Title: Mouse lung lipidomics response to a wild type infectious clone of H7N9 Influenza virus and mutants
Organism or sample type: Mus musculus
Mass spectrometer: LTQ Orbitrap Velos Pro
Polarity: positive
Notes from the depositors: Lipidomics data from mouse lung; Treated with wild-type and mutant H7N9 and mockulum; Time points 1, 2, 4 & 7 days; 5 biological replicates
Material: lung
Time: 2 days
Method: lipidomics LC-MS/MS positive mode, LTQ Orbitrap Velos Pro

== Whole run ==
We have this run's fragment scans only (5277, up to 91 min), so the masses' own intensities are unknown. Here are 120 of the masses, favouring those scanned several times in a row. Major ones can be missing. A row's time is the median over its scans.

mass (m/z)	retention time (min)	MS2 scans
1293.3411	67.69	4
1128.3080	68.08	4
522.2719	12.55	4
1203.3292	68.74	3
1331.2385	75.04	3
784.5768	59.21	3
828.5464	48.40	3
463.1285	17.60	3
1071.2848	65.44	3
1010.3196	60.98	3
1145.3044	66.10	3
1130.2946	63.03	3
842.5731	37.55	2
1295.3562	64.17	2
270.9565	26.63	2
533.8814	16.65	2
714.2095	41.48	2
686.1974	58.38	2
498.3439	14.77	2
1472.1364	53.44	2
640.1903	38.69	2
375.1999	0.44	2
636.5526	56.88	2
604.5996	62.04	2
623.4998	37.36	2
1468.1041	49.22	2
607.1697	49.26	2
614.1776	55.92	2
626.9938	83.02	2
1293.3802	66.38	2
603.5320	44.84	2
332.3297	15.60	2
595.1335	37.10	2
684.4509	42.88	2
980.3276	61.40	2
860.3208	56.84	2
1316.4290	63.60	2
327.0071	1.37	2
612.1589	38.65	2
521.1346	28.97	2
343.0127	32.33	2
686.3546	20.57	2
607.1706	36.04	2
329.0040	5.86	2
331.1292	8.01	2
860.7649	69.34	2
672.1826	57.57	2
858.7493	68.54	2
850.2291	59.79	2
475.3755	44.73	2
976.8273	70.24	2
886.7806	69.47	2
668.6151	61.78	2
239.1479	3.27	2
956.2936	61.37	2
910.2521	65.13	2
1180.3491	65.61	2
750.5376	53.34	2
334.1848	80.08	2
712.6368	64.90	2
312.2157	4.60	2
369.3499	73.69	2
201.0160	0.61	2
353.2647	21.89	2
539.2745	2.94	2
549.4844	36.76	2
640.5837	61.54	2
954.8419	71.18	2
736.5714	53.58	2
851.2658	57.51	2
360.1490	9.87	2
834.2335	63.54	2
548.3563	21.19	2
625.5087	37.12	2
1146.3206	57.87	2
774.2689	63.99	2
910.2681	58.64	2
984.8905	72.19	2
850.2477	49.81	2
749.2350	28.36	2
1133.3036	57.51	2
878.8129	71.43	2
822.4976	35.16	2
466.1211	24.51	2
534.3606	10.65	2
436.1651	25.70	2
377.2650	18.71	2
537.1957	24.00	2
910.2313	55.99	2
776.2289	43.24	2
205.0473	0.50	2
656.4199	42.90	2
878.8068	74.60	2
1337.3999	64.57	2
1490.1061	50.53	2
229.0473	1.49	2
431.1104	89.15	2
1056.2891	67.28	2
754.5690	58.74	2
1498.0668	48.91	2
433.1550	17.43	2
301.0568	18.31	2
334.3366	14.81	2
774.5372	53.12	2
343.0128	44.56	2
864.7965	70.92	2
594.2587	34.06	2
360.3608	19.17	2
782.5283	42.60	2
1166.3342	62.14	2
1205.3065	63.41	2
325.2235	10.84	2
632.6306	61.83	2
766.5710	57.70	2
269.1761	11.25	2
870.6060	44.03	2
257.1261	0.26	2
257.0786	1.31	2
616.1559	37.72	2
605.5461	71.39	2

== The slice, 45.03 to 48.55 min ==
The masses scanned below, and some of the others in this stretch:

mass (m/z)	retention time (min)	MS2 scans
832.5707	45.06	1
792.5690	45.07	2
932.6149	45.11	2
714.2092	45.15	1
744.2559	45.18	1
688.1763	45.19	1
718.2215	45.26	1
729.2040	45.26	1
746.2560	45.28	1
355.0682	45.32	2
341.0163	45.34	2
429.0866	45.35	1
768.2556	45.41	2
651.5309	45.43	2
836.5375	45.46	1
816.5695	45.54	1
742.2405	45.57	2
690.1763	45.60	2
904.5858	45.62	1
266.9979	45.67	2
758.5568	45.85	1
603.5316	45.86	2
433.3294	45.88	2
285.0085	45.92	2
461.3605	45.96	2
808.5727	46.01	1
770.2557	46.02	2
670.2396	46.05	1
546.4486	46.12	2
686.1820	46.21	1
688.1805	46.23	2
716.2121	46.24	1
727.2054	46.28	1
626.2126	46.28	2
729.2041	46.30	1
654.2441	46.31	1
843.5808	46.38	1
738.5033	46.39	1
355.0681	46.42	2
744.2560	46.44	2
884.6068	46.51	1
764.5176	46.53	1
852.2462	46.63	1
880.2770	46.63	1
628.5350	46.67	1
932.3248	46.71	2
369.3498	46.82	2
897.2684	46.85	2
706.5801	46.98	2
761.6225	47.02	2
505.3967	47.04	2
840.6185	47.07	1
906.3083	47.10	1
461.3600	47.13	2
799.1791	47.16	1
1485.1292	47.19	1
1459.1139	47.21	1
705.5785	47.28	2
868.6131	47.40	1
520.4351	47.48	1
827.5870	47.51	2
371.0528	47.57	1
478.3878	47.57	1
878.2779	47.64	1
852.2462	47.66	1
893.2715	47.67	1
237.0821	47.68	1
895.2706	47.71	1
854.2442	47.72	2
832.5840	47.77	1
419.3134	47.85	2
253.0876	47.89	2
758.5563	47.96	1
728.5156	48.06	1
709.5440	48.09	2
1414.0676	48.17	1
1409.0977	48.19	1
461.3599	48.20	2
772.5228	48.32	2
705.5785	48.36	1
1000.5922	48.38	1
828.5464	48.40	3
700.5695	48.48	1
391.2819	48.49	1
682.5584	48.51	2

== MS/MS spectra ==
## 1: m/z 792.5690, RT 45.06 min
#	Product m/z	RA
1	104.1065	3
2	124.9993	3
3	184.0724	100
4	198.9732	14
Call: Ion C42H83NO10P+, likely [M+H]+ of C42H82NO10P; structure open. Likely class: Glycerophospholipids.
Peaks: 184.0724 C5H15NO4P+

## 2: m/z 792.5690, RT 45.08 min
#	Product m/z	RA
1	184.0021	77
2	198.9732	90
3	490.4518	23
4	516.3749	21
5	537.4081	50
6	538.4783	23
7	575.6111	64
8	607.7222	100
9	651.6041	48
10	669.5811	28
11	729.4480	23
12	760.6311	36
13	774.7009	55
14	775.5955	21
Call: Best ion formula, uncertain: C42H83NO10P+. A better scan would help confirm this.

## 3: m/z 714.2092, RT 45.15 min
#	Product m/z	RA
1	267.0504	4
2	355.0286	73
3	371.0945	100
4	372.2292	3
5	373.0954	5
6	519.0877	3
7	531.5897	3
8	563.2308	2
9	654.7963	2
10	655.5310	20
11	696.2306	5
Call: Formula candidates: C24H46NO19P2+ 0.10. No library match.

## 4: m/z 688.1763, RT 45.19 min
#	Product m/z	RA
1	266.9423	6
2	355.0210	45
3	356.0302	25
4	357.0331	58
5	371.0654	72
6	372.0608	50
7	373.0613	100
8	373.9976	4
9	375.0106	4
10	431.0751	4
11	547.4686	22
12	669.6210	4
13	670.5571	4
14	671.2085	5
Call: Reads as siloxane background ion. A better scan would help confirm this.

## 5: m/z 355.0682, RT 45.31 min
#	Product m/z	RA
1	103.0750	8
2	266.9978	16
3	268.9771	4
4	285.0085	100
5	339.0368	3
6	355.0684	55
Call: Reads as siloxane background ion.

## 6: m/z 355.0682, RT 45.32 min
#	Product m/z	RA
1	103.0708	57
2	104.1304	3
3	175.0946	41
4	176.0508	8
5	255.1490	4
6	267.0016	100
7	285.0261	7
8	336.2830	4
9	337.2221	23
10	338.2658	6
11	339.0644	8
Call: Reads as siloxane background ion. A better scan would help confirm this.

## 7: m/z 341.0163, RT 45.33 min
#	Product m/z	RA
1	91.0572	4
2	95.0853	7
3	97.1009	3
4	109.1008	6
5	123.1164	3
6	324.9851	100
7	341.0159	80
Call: Small ions: 109.1008 C8H13+, 95.0853 C7H11+. No formula scored well. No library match.

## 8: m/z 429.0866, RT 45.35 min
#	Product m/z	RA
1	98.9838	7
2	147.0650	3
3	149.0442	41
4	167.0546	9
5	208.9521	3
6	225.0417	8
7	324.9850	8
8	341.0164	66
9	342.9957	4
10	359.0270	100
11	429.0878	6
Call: Reads as siloxane background ion.

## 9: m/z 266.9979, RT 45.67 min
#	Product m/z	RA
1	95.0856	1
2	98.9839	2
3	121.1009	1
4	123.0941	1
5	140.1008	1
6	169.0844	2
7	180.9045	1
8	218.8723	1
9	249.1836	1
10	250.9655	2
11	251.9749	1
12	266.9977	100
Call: No formula scored well. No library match.

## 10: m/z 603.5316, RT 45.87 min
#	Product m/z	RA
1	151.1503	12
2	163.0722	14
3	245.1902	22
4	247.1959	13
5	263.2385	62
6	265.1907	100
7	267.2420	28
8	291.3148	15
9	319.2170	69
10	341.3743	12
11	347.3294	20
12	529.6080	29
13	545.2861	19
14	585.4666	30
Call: Best ion formula, uncertain: C39H71O4+.

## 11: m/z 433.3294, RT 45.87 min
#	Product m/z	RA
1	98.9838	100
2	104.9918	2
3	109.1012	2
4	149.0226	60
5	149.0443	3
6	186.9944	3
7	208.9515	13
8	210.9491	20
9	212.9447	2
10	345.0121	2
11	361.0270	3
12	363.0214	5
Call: Best ion formula, uncertain: C27H45O4+. Some main peaks are unassigned, so the spectrum may be mixed.

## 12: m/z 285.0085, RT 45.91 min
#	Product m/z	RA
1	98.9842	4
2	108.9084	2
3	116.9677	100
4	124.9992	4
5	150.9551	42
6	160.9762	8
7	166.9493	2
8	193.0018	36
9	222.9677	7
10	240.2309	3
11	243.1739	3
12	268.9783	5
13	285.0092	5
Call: Reads as inorganic or metal-containing ion.

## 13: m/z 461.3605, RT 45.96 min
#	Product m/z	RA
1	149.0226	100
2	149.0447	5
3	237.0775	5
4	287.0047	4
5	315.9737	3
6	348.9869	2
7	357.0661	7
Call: Best ion formula, uncertain: C29H49O4+.
Chance of each structure for C29H48O4 [M+H]+: 1-O-decyl 2-O-undecyl benzene-1,2-dicarboxylate, CCCCCCCCCCCOC(=O)c1ccccc1C(=O)OCCCCCCCCCC 22% | 1-O-decyl 2-O-(9-methyldecyl) benzene-1,2-dicarboxylate, CCCCCCCCCCOC(=O)c1ccccc1C(=O)OCCCCCCCCC(C)C 7% | 2-O-(8-methylnonyl) 1-O-undecyl benzene-1,2-dicarboxylate, CCCCCCCCCCCOC(=O)c1ccccc1C(=O)OCCCCCCCC(C)C 5% | not listed 66%
Peaks: 149.0226 C8H5O3+

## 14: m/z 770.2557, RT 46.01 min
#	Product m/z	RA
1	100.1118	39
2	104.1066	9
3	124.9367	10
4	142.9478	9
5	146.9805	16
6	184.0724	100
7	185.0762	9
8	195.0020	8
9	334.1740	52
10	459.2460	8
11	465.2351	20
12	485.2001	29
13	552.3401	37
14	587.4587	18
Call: Small ions: 104.1066 C5H14NO+, 100.1118 C6H14N+. No formula scored well. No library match.

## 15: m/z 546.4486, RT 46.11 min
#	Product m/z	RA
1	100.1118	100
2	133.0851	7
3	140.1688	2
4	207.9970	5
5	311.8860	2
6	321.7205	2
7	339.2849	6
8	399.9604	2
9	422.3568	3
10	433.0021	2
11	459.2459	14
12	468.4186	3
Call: Best ion formula, uncertain: C34H60NO4+. A better scan would help confirm this.
Peaks: 100.1118 C6H14N+

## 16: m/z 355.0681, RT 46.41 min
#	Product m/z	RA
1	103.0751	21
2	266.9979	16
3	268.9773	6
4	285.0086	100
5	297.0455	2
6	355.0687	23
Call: Reads as siloxane background ion.

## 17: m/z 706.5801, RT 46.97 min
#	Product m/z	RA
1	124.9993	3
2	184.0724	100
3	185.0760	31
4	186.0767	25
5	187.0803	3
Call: Formula candidates: C38H81N3O6P+ 0.12. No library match.

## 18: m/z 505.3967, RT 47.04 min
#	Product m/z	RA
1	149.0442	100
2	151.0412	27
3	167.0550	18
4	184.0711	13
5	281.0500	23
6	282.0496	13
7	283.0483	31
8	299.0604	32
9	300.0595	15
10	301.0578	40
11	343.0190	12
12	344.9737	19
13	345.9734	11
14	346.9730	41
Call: No formula scored well. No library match.

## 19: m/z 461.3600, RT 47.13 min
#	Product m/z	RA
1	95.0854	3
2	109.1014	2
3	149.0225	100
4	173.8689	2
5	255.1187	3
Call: Ion C29H49O4+, likely [M+H]+ of C29H48O4; structure open. Likely class: Benzene and substituted derivatives.
Chance of each structure for C29H48O4 [M+H]+: 1-O-decyl 2-O-undecyl benzene-1,2-dicarboxylate, CCCCCCCCCCCOC(=O)c1ccccc1C(=O)OCCCCCCCCCC 16% | 2-henicosoxycarbonylbenzoic acid, CCCCCCCCCCCCCCCCCCCCCOC(=O)c1ccccc1C(=O)O 10% | 2-O-heptan-2-yl 1-O-tetradecyl benzene-1,2-dicarboxylate, CCCCCCCCCCCCCCOC(=O)c1ccccc1C(=O)OC(C)CCCCC 3% | not listed 71%
Peaks: 149.0225 C8H5O3+

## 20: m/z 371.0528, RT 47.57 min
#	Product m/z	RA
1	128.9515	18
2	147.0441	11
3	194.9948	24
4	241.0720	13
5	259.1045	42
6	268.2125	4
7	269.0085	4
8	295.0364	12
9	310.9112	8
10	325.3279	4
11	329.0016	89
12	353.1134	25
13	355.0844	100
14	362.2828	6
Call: Reads as metal adduct ion. A better scan would help confirm this.

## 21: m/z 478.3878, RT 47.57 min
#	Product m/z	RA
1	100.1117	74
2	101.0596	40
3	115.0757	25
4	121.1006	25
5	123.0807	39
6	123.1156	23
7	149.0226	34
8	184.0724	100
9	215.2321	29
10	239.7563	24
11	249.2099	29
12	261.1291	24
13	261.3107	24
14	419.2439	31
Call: Small ions: 123.1156 C9H15+, 123.0807 C8H11O+, 121.1006 C9H13+, 115.0757 C6H11O2+, 101.0596 C5H9O2+, 100.1117 C6H14N+. No formula scored well. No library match.

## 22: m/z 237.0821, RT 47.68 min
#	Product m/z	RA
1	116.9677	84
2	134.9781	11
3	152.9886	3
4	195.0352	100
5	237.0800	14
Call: Reads as inorganic or metal-containing ion.

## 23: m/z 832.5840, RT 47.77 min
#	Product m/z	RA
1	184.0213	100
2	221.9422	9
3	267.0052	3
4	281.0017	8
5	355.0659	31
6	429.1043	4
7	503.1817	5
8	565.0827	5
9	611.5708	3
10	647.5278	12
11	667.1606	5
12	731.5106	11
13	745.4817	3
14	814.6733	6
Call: Best ion formula, uncertain: C48H83NO8P+. A better scan would help confirm this.

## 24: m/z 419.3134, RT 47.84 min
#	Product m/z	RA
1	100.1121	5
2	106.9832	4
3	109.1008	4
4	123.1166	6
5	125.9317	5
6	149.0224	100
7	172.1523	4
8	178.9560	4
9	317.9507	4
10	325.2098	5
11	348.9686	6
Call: Ion C26H43O4+, likely [M+H]+ of C26H42O4; structure open. Likely class: Benzene and substituted derivatives.
Chance of each structure for C26H42O4 [M+H]+: Diisononyl phthalate, CC(C)CCCCCCOC(=O)c1ccccc1C(=O)OCCCCCCC(C)C 18% | Octyl decyl phthalate, CCCCCCCCCCOC(=O)c1ccccc1C(=O)OCCCCCCCC 5% | 2-O-(5-methylhexyl) 1-O-undecyl benzene-1,2-dicarboxylate, CCCCCCCCCCCOC(=O)c1ccccc1C(=O)OCCCCC(C)C 5% | 1-O-dodecyl 2-O-(4-methylpentyl) benzene-1,2-dicarboxylate, CCCCCCCCCCCCOC(=O)c1ccccc1C(=O)OCCCC(C)C 4% | 2-O-butan-2-yl 1-O-tetradecyl benzene-1,2-dicarboxylate, CCCCCCCCCCCCCCOC(=O)c1ccccc1C(=O)OC(C)CC 3% | not listed 65%
Peaks: 109.1008 C8H13+ | 123.1166 C9H15+ | 149.0224 C8H5O3+

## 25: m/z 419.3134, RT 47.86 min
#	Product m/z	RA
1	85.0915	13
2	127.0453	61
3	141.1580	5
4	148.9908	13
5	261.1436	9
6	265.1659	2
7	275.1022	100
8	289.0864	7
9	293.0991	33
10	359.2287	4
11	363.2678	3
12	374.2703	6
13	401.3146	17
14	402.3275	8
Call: The ion is C26H43O4+. A better scan would help confirm this. Some main peaks are unassigned, so the spectrum may be mixed.

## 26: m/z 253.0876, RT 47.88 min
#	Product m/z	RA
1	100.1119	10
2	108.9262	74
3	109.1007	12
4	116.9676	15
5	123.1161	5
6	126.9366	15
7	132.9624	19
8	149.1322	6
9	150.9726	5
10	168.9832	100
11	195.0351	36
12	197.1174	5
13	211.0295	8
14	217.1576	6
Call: Small ions: 149.1322 C11H17+, 123.1161 C9H15+, 109.1007 C8H13+. No formula scored well. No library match.

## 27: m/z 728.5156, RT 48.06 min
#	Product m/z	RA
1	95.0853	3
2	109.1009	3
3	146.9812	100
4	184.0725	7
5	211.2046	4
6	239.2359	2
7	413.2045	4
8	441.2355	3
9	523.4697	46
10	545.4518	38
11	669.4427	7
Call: Ion C38H76NNaO8P+, likely [M+Na]+ of C38H76NO8P; structure open. Likely class: Glycerophospholipids.
Peaks: 146.9812 C2H5NaO4P+ | 413.2045 C19H35NaO6P+ | 669.4427 C35H67NaO8P+ (loss of C3H9N)

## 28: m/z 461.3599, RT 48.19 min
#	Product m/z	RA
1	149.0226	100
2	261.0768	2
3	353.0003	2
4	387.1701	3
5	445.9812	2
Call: Best ion formula, uncertain: C29H49O4+. Likely class: Benzene and substituted derivatives.
Chance of each structure for C29H48O4 [M+H]+: 1-O-decyl 2-O-undecyl benzene-1,2-dicarboxylate, CCCCCCCCCCCOC(=O)c1ccccc1C(=O)OCCCCCCCCCC 17% | 1-O-decyl 2-O-(9-methyldecyl) benzene-1,2-dicarboxylate, CCCCCCCCCCOC(=O)c1ccccc1C(=O)OCCCCCCCCC(C)C 7% | 1-O-hexadecyl 2-O-(3-methylbutyl) benzene-1,2-dicarboxylate, CCCCCCCCCCCCCCCCOC(=O)c1ccccc1C(=O)OCCC(C)C 5% | CCCCCCCCCCCCCCOC(=O)c1ccccc1C(=O)OC(C)CCC(C)C 4% | 2-O-(8-methylnonyl) 1-O-undecyl benzene-1,2-dicarboxylate, CCCCCCCCCCCOC(=O)c1ccccc1C(=O)OCCCCCCCC(C)C 4% | not listed 63%
Peaks: 149.0226 C8H5O3+

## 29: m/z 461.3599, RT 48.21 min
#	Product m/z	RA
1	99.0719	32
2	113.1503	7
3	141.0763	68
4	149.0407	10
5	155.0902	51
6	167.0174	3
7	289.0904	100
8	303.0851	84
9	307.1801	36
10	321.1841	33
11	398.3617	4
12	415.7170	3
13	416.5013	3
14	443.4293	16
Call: Best ion formula, uncertain: C29H49O4+. A better scan would help confirm this. Some main peaks are unassigned, so the spectrum may be mixed.

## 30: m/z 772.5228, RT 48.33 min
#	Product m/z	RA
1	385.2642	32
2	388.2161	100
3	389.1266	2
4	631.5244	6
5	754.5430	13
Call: The ion is C45H75NO7P+. Likely class: Glycerophospholipids. A better scan would help confirm this.

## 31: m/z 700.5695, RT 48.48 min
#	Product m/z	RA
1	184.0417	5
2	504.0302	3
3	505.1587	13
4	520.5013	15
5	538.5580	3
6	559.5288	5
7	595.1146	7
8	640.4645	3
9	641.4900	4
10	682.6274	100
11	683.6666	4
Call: Best ion formula, uncertain: C40H78NO8+. Some main peaks are unassigned, so the spectrum may be mixed.

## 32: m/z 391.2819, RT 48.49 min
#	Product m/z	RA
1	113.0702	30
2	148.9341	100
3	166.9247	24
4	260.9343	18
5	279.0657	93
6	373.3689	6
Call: Best ion formula, uncertain: C24H39O4+. A better scan would help confirm this. Some main peaks are unassigned, so the spectrum may be mixed.

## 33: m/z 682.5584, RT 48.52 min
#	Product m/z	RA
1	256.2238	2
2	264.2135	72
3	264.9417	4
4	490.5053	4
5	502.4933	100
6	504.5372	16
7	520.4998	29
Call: Likely the lipid HexCer 34:1;O2 (C40H77NO8, [M+H-H2O]+). A better scan would help confirm this.
Peaks: 502.4933 C34H64NO+ | 520.4998 C38H64+•

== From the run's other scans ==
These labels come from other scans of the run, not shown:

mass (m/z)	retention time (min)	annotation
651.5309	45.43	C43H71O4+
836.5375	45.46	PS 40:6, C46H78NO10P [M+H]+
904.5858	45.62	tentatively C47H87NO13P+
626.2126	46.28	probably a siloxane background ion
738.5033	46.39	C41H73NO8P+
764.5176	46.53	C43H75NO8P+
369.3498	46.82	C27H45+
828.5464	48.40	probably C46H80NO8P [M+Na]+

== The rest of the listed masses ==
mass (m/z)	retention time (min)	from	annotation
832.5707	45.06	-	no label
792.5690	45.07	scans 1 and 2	probably C42H82NO10P [M+H]+
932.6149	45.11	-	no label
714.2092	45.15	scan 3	no label
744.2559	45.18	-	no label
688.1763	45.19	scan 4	probably a siloxane background ion
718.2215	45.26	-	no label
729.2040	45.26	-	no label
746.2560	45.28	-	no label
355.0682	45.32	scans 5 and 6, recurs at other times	probably a siloxane background ion (perhaps background, or a peak's tail)
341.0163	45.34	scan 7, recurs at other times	no label (perhaps background, or a peak's tail)
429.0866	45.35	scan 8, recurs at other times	probably a siloxane background ion (perhaps background, or a peak's tail)
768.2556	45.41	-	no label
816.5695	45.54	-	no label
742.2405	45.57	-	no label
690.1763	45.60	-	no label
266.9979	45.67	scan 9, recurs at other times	no label (perhaps background, or a peak's tail)
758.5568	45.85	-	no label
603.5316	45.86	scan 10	tentatively C39H71O4+
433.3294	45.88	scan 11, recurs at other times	tentatively C27H45O4+ (the spectrum may be mixed) (perhaps background, or a peak's tail)
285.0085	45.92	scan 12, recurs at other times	probably an inorganic or metal-containing ion (perhaps background, or a peak's tail)
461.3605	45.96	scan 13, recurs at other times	tentatively C29H49O4+ (perhaps background, or a peak's tail)
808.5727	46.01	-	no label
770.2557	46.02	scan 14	no label
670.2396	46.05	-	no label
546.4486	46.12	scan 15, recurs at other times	tentatively C34H60NO4+ (perhaps background, or a peak's tail)
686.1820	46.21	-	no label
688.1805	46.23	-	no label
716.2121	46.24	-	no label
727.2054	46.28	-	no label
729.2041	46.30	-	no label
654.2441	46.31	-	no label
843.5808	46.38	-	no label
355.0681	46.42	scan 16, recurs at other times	probably a siloxane background ion (perhaps background, or a peak's tail)
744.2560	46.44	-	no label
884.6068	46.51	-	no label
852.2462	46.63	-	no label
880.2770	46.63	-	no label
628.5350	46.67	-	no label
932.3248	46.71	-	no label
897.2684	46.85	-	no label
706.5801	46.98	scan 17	no label
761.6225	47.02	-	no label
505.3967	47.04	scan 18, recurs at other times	no label (perhaps background, or a peak's tail)
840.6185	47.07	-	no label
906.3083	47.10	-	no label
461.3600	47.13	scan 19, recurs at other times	probably C29H48O4 [M+H]+ (perhaps background, or a peak's tail)
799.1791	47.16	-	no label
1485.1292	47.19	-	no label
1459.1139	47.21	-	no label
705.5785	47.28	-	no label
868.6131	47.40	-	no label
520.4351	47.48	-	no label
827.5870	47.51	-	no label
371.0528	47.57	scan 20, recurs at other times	probably a metal adduct ion (perhaps background, or a peak's tail)
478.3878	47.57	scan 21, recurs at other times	no label (perhaps background, or a peak's tail)
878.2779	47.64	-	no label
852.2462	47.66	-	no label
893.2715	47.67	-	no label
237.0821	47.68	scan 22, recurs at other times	probably an inorganic or metal-containing ion (perhaps background, or a peak's tail)
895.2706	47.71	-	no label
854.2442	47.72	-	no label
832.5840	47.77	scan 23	tentatively C48H83NO8P+
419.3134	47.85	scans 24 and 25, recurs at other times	probably C26H42O4 [M+H]+ (perhaps background, or a peak's tail)
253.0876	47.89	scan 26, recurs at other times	no label (perhaps background, or a peak's tail)
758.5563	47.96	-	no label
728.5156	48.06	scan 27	probably C38H76NO8P [M+Na]+
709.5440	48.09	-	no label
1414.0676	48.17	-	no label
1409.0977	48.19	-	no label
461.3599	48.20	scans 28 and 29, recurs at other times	tentatively C29H49O4+ (perhaps background, or a peak's tail)
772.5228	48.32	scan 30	probably C45H75NO7P+
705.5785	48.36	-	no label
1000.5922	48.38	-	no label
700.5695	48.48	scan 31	tentatively C40H78NO8+ (the spectrum may be mixed)
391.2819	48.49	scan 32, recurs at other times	tentatively C24H39O4+ (the spectrum may be mixed) (perhaps background, or a peak's tail)
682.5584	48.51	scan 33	likely HexCer 34:1;O2, C40H77NO8 [M+H-H2O]+